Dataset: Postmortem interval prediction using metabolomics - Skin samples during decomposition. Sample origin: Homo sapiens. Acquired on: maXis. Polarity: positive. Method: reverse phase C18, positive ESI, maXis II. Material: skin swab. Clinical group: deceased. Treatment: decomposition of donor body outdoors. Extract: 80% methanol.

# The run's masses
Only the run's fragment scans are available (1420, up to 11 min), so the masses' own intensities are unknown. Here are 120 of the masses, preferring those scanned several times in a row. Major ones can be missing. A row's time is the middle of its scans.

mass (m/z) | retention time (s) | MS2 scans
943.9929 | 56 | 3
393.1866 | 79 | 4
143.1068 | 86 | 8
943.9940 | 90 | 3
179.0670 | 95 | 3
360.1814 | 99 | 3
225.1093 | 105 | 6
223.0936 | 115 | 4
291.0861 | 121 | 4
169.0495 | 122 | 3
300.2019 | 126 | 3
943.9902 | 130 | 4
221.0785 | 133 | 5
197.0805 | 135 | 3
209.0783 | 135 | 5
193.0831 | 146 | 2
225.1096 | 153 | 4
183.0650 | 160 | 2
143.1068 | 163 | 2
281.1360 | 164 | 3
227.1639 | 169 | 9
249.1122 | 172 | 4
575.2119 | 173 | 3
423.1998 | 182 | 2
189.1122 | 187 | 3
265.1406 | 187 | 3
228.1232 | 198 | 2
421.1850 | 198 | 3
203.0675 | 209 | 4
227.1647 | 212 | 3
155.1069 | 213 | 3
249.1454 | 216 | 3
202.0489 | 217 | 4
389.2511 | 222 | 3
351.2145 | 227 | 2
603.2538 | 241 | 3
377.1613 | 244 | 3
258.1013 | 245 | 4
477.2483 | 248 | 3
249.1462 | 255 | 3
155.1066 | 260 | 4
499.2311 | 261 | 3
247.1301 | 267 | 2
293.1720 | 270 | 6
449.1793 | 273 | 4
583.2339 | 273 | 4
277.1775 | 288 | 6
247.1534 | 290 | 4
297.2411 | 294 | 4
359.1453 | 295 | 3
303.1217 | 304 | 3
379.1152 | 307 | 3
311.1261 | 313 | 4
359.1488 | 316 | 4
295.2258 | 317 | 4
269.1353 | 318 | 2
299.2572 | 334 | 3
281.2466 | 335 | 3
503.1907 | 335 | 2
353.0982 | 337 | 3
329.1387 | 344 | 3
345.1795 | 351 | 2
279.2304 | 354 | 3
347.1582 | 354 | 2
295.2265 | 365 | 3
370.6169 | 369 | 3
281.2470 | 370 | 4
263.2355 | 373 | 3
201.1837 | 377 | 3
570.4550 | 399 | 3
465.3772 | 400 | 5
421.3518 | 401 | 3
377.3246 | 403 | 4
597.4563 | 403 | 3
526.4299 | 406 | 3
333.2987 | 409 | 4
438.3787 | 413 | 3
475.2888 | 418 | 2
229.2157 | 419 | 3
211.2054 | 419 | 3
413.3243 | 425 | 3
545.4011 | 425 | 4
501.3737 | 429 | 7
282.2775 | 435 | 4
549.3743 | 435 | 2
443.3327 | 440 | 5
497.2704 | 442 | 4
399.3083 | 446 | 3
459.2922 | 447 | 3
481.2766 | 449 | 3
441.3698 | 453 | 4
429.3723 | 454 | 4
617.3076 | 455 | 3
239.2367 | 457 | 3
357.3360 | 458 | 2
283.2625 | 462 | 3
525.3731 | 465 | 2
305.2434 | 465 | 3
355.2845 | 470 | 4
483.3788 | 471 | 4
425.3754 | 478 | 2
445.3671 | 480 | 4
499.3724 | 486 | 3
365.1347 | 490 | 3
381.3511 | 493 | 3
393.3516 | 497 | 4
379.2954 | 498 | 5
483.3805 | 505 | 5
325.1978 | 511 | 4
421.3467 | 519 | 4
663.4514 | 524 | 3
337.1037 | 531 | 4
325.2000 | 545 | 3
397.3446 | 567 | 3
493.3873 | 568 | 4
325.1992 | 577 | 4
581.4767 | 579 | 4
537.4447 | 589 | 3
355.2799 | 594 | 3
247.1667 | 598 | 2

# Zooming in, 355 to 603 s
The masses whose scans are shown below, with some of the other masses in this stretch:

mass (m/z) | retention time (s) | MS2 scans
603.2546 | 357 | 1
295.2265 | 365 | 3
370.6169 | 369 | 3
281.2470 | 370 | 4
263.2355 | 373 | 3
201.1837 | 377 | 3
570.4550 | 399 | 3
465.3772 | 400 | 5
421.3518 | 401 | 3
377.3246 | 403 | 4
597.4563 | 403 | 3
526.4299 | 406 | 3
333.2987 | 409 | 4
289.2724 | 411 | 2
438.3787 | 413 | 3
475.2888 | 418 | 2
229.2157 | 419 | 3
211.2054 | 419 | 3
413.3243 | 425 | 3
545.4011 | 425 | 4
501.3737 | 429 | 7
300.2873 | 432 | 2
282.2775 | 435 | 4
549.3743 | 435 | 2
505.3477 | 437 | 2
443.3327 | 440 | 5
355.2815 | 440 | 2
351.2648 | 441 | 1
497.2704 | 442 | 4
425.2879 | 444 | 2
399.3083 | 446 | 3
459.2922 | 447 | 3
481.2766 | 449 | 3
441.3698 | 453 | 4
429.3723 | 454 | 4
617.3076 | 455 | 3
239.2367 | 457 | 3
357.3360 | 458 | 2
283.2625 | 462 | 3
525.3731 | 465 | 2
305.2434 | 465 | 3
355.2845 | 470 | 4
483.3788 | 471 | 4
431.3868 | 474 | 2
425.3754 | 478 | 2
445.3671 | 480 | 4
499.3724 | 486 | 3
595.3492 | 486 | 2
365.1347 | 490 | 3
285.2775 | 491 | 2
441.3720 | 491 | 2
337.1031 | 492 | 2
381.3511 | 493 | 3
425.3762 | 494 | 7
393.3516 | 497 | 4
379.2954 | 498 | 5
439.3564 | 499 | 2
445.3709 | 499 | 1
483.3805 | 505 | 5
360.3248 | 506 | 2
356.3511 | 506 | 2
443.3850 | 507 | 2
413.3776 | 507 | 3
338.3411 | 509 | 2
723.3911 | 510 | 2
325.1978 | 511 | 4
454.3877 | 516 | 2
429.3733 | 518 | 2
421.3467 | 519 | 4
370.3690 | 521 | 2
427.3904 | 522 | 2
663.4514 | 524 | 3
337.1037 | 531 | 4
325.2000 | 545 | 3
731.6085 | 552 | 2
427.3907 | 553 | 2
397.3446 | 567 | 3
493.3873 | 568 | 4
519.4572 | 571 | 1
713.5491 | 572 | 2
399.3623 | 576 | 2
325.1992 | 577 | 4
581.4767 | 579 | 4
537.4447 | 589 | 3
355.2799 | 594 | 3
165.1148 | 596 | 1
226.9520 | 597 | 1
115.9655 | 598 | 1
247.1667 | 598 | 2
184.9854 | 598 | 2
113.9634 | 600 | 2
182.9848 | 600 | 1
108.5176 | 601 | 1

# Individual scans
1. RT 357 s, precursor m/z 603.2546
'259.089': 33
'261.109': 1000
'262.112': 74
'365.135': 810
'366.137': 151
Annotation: Formula candidates: C27H43N2O11S+, score 0.09. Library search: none.

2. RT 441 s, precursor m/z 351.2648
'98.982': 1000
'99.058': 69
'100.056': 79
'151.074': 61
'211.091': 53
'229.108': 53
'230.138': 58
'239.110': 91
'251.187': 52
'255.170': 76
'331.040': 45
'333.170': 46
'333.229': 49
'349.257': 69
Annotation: Ion C18H40O4P+, likely [M+H]+ of C18H39O4P; structure open. Likely class: Organic phosphoric acids and derivatives. A better scan would help confirm this.
Fragment ions: 98.982: H4O4P+; 255.170: C11H28O4P+ loss of C7H12

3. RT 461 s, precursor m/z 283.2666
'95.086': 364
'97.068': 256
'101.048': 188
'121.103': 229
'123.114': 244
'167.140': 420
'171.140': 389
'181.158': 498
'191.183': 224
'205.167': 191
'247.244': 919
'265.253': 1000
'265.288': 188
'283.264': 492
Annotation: By mass alone: 171.140 C10H19O2+, 95.086 C7H11+. No confident formula. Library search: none.

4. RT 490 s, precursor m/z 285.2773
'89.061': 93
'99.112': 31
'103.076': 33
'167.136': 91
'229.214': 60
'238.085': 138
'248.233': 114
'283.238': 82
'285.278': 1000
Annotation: Best ion formula, uncertain: C18H37O2+.

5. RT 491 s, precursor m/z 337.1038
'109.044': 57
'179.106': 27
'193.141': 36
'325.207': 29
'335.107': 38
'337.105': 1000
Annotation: Best ion formula, uncertain: C18H18NaO5+. This ion alone may not settle the call.

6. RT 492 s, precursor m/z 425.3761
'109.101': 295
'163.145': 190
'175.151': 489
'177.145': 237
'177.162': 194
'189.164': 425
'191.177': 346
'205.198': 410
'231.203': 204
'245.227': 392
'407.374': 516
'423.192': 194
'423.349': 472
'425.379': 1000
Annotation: The ion is C30H49O+. A better scan would help confirm this. Much of the strong signal is not assigned to this ion.

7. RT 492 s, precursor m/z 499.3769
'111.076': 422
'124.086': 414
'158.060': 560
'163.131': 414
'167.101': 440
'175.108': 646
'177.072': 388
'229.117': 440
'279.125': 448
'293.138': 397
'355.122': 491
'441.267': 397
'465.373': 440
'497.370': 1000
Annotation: Best ion formula, uncertain: C30H52NaO4+. This ion alone may not settle the call. Much of the strong signal is not assigned to this ion.

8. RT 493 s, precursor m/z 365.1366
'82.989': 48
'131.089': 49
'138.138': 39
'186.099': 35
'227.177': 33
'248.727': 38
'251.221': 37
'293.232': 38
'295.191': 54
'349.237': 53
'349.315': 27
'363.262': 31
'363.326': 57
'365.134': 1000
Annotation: Best ion formula, uncertain: C20H22NaO5+. This ion alone may not settle the call.

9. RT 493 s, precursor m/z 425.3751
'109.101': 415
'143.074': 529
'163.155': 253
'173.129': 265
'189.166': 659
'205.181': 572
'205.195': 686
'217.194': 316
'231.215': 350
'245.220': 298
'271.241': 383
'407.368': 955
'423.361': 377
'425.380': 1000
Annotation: Best ion formula, uncertain: C30H49O+. Much of the strong signal is not assigned to this ion.

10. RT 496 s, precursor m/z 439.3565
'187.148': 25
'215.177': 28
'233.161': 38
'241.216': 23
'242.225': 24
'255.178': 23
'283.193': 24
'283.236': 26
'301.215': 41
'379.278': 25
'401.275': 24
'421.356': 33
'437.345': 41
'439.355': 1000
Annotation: Best ion formula, uncertain: C30H47O2+.

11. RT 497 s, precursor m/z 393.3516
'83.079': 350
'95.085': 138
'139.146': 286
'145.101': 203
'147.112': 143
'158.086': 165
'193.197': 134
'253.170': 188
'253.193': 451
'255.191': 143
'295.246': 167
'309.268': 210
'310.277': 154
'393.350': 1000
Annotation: Best ion formula, uncertain: C29H45+. A better scan would help confirm this. Much of the strong signal is not assigned to this ion.

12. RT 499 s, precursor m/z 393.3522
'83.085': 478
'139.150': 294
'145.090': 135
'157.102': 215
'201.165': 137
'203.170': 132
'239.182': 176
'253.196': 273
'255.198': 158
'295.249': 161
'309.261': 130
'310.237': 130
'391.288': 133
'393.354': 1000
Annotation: By mass alone: 83.085 C6H11+. No confident formula. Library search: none.

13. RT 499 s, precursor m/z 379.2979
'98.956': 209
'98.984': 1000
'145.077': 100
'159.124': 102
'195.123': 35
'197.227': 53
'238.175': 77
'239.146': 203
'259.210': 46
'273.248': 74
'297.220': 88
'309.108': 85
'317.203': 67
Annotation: Best ion formula, uncertain: C25H40NaO+. This ion alone may not settle the call.
Fragment ions: 197.227: C14H29+

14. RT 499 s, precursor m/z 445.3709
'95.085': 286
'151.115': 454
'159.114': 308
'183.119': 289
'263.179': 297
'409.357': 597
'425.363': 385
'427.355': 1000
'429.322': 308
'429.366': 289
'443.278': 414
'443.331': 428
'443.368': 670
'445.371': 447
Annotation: Best ion formula, uncertain: C29H49O3+. A better scan would help confirm this. Much of the strong signal is not assigned to this ion.

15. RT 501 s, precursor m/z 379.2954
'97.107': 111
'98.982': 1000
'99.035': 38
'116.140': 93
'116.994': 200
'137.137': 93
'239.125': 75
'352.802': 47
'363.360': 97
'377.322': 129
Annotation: Best ion formula, uncertain: C25H40NaO+. This ion alone may not settle the call.

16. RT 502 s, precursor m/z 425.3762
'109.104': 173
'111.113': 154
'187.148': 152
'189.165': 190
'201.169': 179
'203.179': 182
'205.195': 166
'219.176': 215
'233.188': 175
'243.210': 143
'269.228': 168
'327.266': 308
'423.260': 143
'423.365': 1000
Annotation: Best ion formula, uncertain: C30H49O+.

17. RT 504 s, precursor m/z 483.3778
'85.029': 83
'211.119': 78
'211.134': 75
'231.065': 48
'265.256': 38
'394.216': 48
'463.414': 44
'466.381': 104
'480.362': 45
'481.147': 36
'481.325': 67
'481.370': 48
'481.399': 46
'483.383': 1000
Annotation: Best ion formula, uncertain: C30H52NaO3+. This ion alone may not settle the call.

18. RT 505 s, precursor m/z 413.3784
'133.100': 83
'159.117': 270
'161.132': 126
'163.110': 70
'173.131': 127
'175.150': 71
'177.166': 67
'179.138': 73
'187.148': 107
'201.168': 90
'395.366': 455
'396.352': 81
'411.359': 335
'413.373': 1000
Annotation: Precursor loses H2O to 395.366. Formula candidates: C29H49O+, score 0.87. If C29H49O+: assigned product ions: 395.366 C29H47+, 187.148 C14H19+, 161.132 C12H17+, 159.117 C12H15+, 133.100 C10H13+. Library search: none.

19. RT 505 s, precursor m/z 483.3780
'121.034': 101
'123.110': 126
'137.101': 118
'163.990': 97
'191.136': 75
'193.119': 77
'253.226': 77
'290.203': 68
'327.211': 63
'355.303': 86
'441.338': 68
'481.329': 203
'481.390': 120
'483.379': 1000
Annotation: Best ion formula, uncertain: C30H52NaO3+. This ion alone may not settle the call.

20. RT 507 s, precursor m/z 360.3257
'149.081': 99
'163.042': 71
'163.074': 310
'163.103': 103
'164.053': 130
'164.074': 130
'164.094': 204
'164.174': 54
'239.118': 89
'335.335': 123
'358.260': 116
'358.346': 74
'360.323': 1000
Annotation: Best ion formula, uncertain: C22H43NNaO+. This ion alone may not settle the call. Much of the strong signal is not assigned to this ion.

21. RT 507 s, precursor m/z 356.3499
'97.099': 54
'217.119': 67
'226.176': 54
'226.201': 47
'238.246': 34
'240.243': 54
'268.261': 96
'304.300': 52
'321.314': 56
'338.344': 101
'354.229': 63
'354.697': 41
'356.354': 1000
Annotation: Best ion formula, uncertain: C22H46NO2+.
Fragment ions: 268.261: C17H34NO+ loss of C5H12O; 304.300: C21H38N+; 321.314: C22H41O+ loss of H2O + NH3; 338.344: C22H44NO+ loss of H2O; 356.354: C22H46NO2+ (precursor)

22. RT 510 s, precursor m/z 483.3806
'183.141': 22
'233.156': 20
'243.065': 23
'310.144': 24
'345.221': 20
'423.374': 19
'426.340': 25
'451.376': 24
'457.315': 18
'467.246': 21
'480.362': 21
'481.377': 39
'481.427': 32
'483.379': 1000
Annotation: Best ion formula, uncertain: C30H52NaO3+. This ion alone may not settle the call.

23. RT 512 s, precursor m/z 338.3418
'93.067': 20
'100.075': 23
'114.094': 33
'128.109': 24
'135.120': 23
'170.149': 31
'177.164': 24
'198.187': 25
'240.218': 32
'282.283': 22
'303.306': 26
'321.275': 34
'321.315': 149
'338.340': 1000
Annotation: Tentatively the lipid FA 22:1 amide (C22H43NO, [M+H]+).
Fragment ions: 100.075: C5H10NO+; 177.164: C13H21+; 198.187: C12H24NO+; 303.306: C22H39+ loss of H2O + NH3; 321.315: C22H41O+ loss of NH3; 338.340: C22H44NO+ (precursor)

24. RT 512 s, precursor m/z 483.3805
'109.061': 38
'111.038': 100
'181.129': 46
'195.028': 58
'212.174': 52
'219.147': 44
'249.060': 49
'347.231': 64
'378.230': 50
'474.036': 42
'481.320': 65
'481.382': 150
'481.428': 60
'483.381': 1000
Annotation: Best ion formula, uncertain: C30H52NaO3+. This ion alone may not settle the call.

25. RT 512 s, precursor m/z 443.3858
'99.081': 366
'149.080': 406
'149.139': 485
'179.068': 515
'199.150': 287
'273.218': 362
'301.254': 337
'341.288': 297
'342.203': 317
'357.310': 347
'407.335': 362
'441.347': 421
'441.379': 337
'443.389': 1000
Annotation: Best ion formula, uncertain: C30H51O2+. A better scan would help confirm this. Much of the strong signal is not assigned to this ion.

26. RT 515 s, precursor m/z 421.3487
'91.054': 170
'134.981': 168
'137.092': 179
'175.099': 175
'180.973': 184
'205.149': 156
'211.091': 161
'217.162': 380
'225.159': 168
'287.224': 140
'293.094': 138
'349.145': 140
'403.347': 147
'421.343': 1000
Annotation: Best ion formula, uncertain: C30H45O+. A better scan would help confirm this. Much of the strong signal is not assigned to this ion.

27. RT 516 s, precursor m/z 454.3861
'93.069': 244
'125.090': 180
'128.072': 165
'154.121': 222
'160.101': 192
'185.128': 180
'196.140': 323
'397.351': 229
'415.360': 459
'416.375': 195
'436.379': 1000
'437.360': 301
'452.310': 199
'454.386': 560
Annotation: The ion is C27H52NO4+. A better scan would help confirm this.

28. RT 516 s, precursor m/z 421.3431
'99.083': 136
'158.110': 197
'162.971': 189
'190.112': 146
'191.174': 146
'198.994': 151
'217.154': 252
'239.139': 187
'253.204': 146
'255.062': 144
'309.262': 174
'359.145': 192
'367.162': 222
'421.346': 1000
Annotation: Best ion formula, uncertain: C30H45O+. A better scan would help confirm this. Much of the strong signal is not assigned to this ion.

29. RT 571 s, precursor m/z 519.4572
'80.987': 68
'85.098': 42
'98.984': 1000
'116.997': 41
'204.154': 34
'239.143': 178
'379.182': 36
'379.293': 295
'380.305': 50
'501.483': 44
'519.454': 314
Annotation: Best ion formula, uncertain: C30H64O4P+. A better scan would help confirm this.
Fragment ions: 98.984: H4O4P+; 519.454: C30H64O4P+ (precursor)
Candidates for C30H63O4P [M+H]+, with the chance of each: tris-decyl phosphate, CCCCCCCCCCOP(=O)(OCCCCCCCCCC)OCCCCCCCCCC: 0.10; tris(3,7-dimethyloctyl) phosphate, CC(C)CCCC(C)CCOP(=O)(OCCC(C)CCCC(C)C)OCCC(C)CCCC(C)C: 0.07; not listed: 0.83

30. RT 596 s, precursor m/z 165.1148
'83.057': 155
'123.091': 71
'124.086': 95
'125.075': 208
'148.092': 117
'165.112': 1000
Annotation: Best ion formula, uncertain: C8H13N4+. A better scan would help confirm this.

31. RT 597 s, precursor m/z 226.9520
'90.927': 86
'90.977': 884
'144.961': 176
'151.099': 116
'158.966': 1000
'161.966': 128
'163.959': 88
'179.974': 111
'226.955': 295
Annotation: Likely salt cluster ion.

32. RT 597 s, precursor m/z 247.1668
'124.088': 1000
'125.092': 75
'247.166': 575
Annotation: The ion is C12H19N6+. A better scan would help confirm this.
Fragment ions: 124.088: C6H10N3+; 247.166: C12H19N6+ (precursor)

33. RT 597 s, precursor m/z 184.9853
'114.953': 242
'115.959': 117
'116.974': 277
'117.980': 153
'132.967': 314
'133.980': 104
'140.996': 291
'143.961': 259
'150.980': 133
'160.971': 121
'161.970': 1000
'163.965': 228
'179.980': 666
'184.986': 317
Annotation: Likely inorganic or metal-containing ion.

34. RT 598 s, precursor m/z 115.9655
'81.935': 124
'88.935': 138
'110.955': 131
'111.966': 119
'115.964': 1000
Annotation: Likely inorganic or metal-containing ion. A better scan would help confirm this.

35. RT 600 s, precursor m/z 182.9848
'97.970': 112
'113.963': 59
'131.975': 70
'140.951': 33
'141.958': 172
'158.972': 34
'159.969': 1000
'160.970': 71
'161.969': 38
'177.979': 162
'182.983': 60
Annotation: Likely inorganic or metal-containing ion.

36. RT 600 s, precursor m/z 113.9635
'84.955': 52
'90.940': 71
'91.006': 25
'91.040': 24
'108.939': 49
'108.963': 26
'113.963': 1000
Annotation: Likely inorganic or metal-containing ion.

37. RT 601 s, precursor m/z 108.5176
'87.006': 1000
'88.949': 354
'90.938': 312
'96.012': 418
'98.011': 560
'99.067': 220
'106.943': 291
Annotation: Likely inorganic or metal-containing ion. A better scan would help confirm this.

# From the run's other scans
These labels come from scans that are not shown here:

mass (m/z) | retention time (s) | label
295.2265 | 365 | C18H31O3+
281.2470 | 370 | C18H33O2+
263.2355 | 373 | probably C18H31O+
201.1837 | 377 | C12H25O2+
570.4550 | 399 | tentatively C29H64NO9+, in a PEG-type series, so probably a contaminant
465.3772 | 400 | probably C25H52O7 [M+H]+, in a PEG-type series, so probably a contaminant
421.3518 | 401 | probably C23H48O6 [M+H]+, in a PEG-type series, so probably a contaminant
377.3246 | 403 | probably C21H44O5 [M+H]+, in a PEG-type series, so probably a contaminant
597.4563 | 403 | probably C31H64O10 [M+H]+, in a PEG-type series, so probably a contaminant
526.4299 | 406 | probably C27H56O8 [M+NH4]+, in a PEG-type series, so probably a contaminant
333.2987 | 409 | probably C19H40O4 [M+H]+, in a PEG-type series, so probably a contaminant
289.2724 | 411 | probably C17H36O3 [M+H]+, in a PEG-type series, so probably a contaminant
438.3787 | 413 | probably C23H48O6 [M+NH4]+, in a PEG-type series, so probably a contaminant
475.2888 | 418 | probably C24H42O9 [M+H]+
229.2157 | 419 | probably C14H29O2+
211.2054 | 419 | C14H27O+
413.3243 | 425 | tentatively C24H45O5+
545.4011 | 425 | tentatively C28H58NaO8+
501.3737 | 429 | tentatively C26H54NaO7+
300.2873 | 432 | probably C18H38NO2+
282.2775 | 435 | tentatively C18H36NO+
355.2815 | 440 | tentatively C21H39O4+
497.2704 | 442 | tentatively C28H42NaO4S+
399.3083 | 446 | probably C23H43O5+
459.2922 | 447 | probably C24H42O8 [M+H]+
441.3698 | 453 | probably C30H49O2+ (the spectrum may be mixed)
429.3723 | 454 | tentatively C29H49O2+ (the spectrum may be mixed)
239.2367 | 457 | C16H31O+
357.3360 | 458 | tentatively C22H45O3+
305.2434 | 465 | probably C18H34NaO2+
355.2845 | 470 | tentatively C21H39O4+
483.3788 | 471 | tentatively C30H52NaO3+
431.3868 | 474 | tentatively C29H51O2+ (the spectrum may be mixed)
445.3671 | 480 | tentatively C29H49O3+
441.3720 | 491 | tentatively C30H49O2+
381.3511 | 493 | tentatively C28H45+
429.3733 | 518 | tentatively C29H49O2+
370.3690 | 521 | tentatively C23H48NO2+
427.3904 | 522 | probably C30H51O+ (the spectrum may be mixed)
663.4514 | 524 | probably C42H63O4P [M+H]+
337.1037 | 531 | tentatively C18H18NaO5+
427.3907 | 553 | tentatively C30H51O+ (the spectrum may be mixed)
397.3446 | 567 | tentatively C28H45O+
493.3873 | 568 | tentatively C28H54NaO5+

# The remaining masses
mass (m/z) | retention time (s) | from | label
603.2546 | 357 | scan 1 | unknown
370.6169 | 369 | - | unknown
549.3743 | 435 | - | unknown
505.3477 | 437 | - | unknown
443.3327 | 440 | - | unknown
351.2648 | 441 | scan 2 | probably C18H39O4P [M+H]+
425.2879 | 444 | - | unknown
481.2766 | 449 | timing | probably [M+Na]+ of the molecule that gives 459.2922 (C24H42O8)
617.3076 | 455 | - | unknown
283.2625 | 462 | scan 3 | unknown
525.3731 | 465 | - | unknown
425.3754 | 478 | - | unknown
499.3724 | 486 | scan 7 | tentatively C30H52NaO4+ (the spectrum may be mixed)
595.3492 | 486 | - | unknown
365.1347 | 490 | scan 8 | tentatively C20H22NaO5+
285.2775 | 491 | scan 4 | tentatively C18H37O2+
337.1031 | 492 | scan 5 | tentatively C18H18NaO5+
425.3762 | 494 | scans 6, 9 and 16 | probably C30H49O+ (the spectrum may be mixed)
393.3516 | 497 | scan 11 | tentatively C29H45+ (the spectrum may be mixed)
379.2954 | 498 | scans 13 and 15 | tentatively C25H40NaO+
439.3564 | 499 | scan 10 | tentatively C30H47O2+
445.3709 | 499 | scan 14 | tentatively C29H49O3+ (the spectrum may be mixed)
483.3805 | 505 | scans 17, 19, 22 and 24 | tentatively C30H52NaO3+
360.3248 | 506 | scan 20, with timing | probably [M+Na]+ of the molecule that gives 338.3411 (tentatively FA 22:1 amide), usually a lab contaminant
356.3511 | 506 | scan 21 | tentatively C22H46NO2+
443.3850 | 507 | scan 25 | tentatively C30H51O2+ (the spectrum may be mixed)
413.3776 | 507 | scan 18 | unknown
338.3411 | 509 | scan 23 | tentatively FA 22:1 amide, C22H43NO [M+H]+, usually a lab contaminant
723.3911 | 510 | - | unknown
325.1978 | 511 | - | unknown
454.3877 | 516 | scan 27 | probably C27H52NO4+
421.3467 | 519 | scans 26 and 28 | tentatively C30H45O+ (the spectrum may be mixed)
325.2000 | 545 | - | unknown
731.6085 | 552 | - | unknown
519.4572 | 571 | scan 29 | tentatively C30H64O4P+
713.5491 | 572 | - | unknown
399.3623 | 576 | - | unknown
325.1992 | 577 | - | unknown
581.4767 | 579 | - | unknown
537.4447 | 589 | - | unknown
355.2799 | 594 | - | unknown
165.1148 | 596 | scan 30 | tentatively C8H13N4+
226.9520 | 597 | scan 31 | probably a salt cluster ion
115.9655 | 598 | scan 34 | probably an inorganic or metal-containing ion
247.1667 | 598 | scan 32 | probably C12H19N6+
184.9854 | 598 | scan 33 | probably an inorganic or metal-containing ion
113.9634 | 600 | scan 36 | probably an inorganic or metal-containing ion
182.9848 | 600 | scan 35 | probably an inorganic or metal-containing ion
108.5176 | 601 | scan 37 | probably an inorganic or metal-containing ion

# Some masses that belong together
- At 447 s, 2 masses probably come from one molecule, C24H42O8: 459.2922 [M+H]+ and 481.2766 [M+Na]+.
- At 509 s, 2 masses probably come from one molecule, tentatively FA 22:1 amide (C22H43NO), usually a lab contaminant: 338.3411 [M+H]+ and 360.3248 [M+Na]+.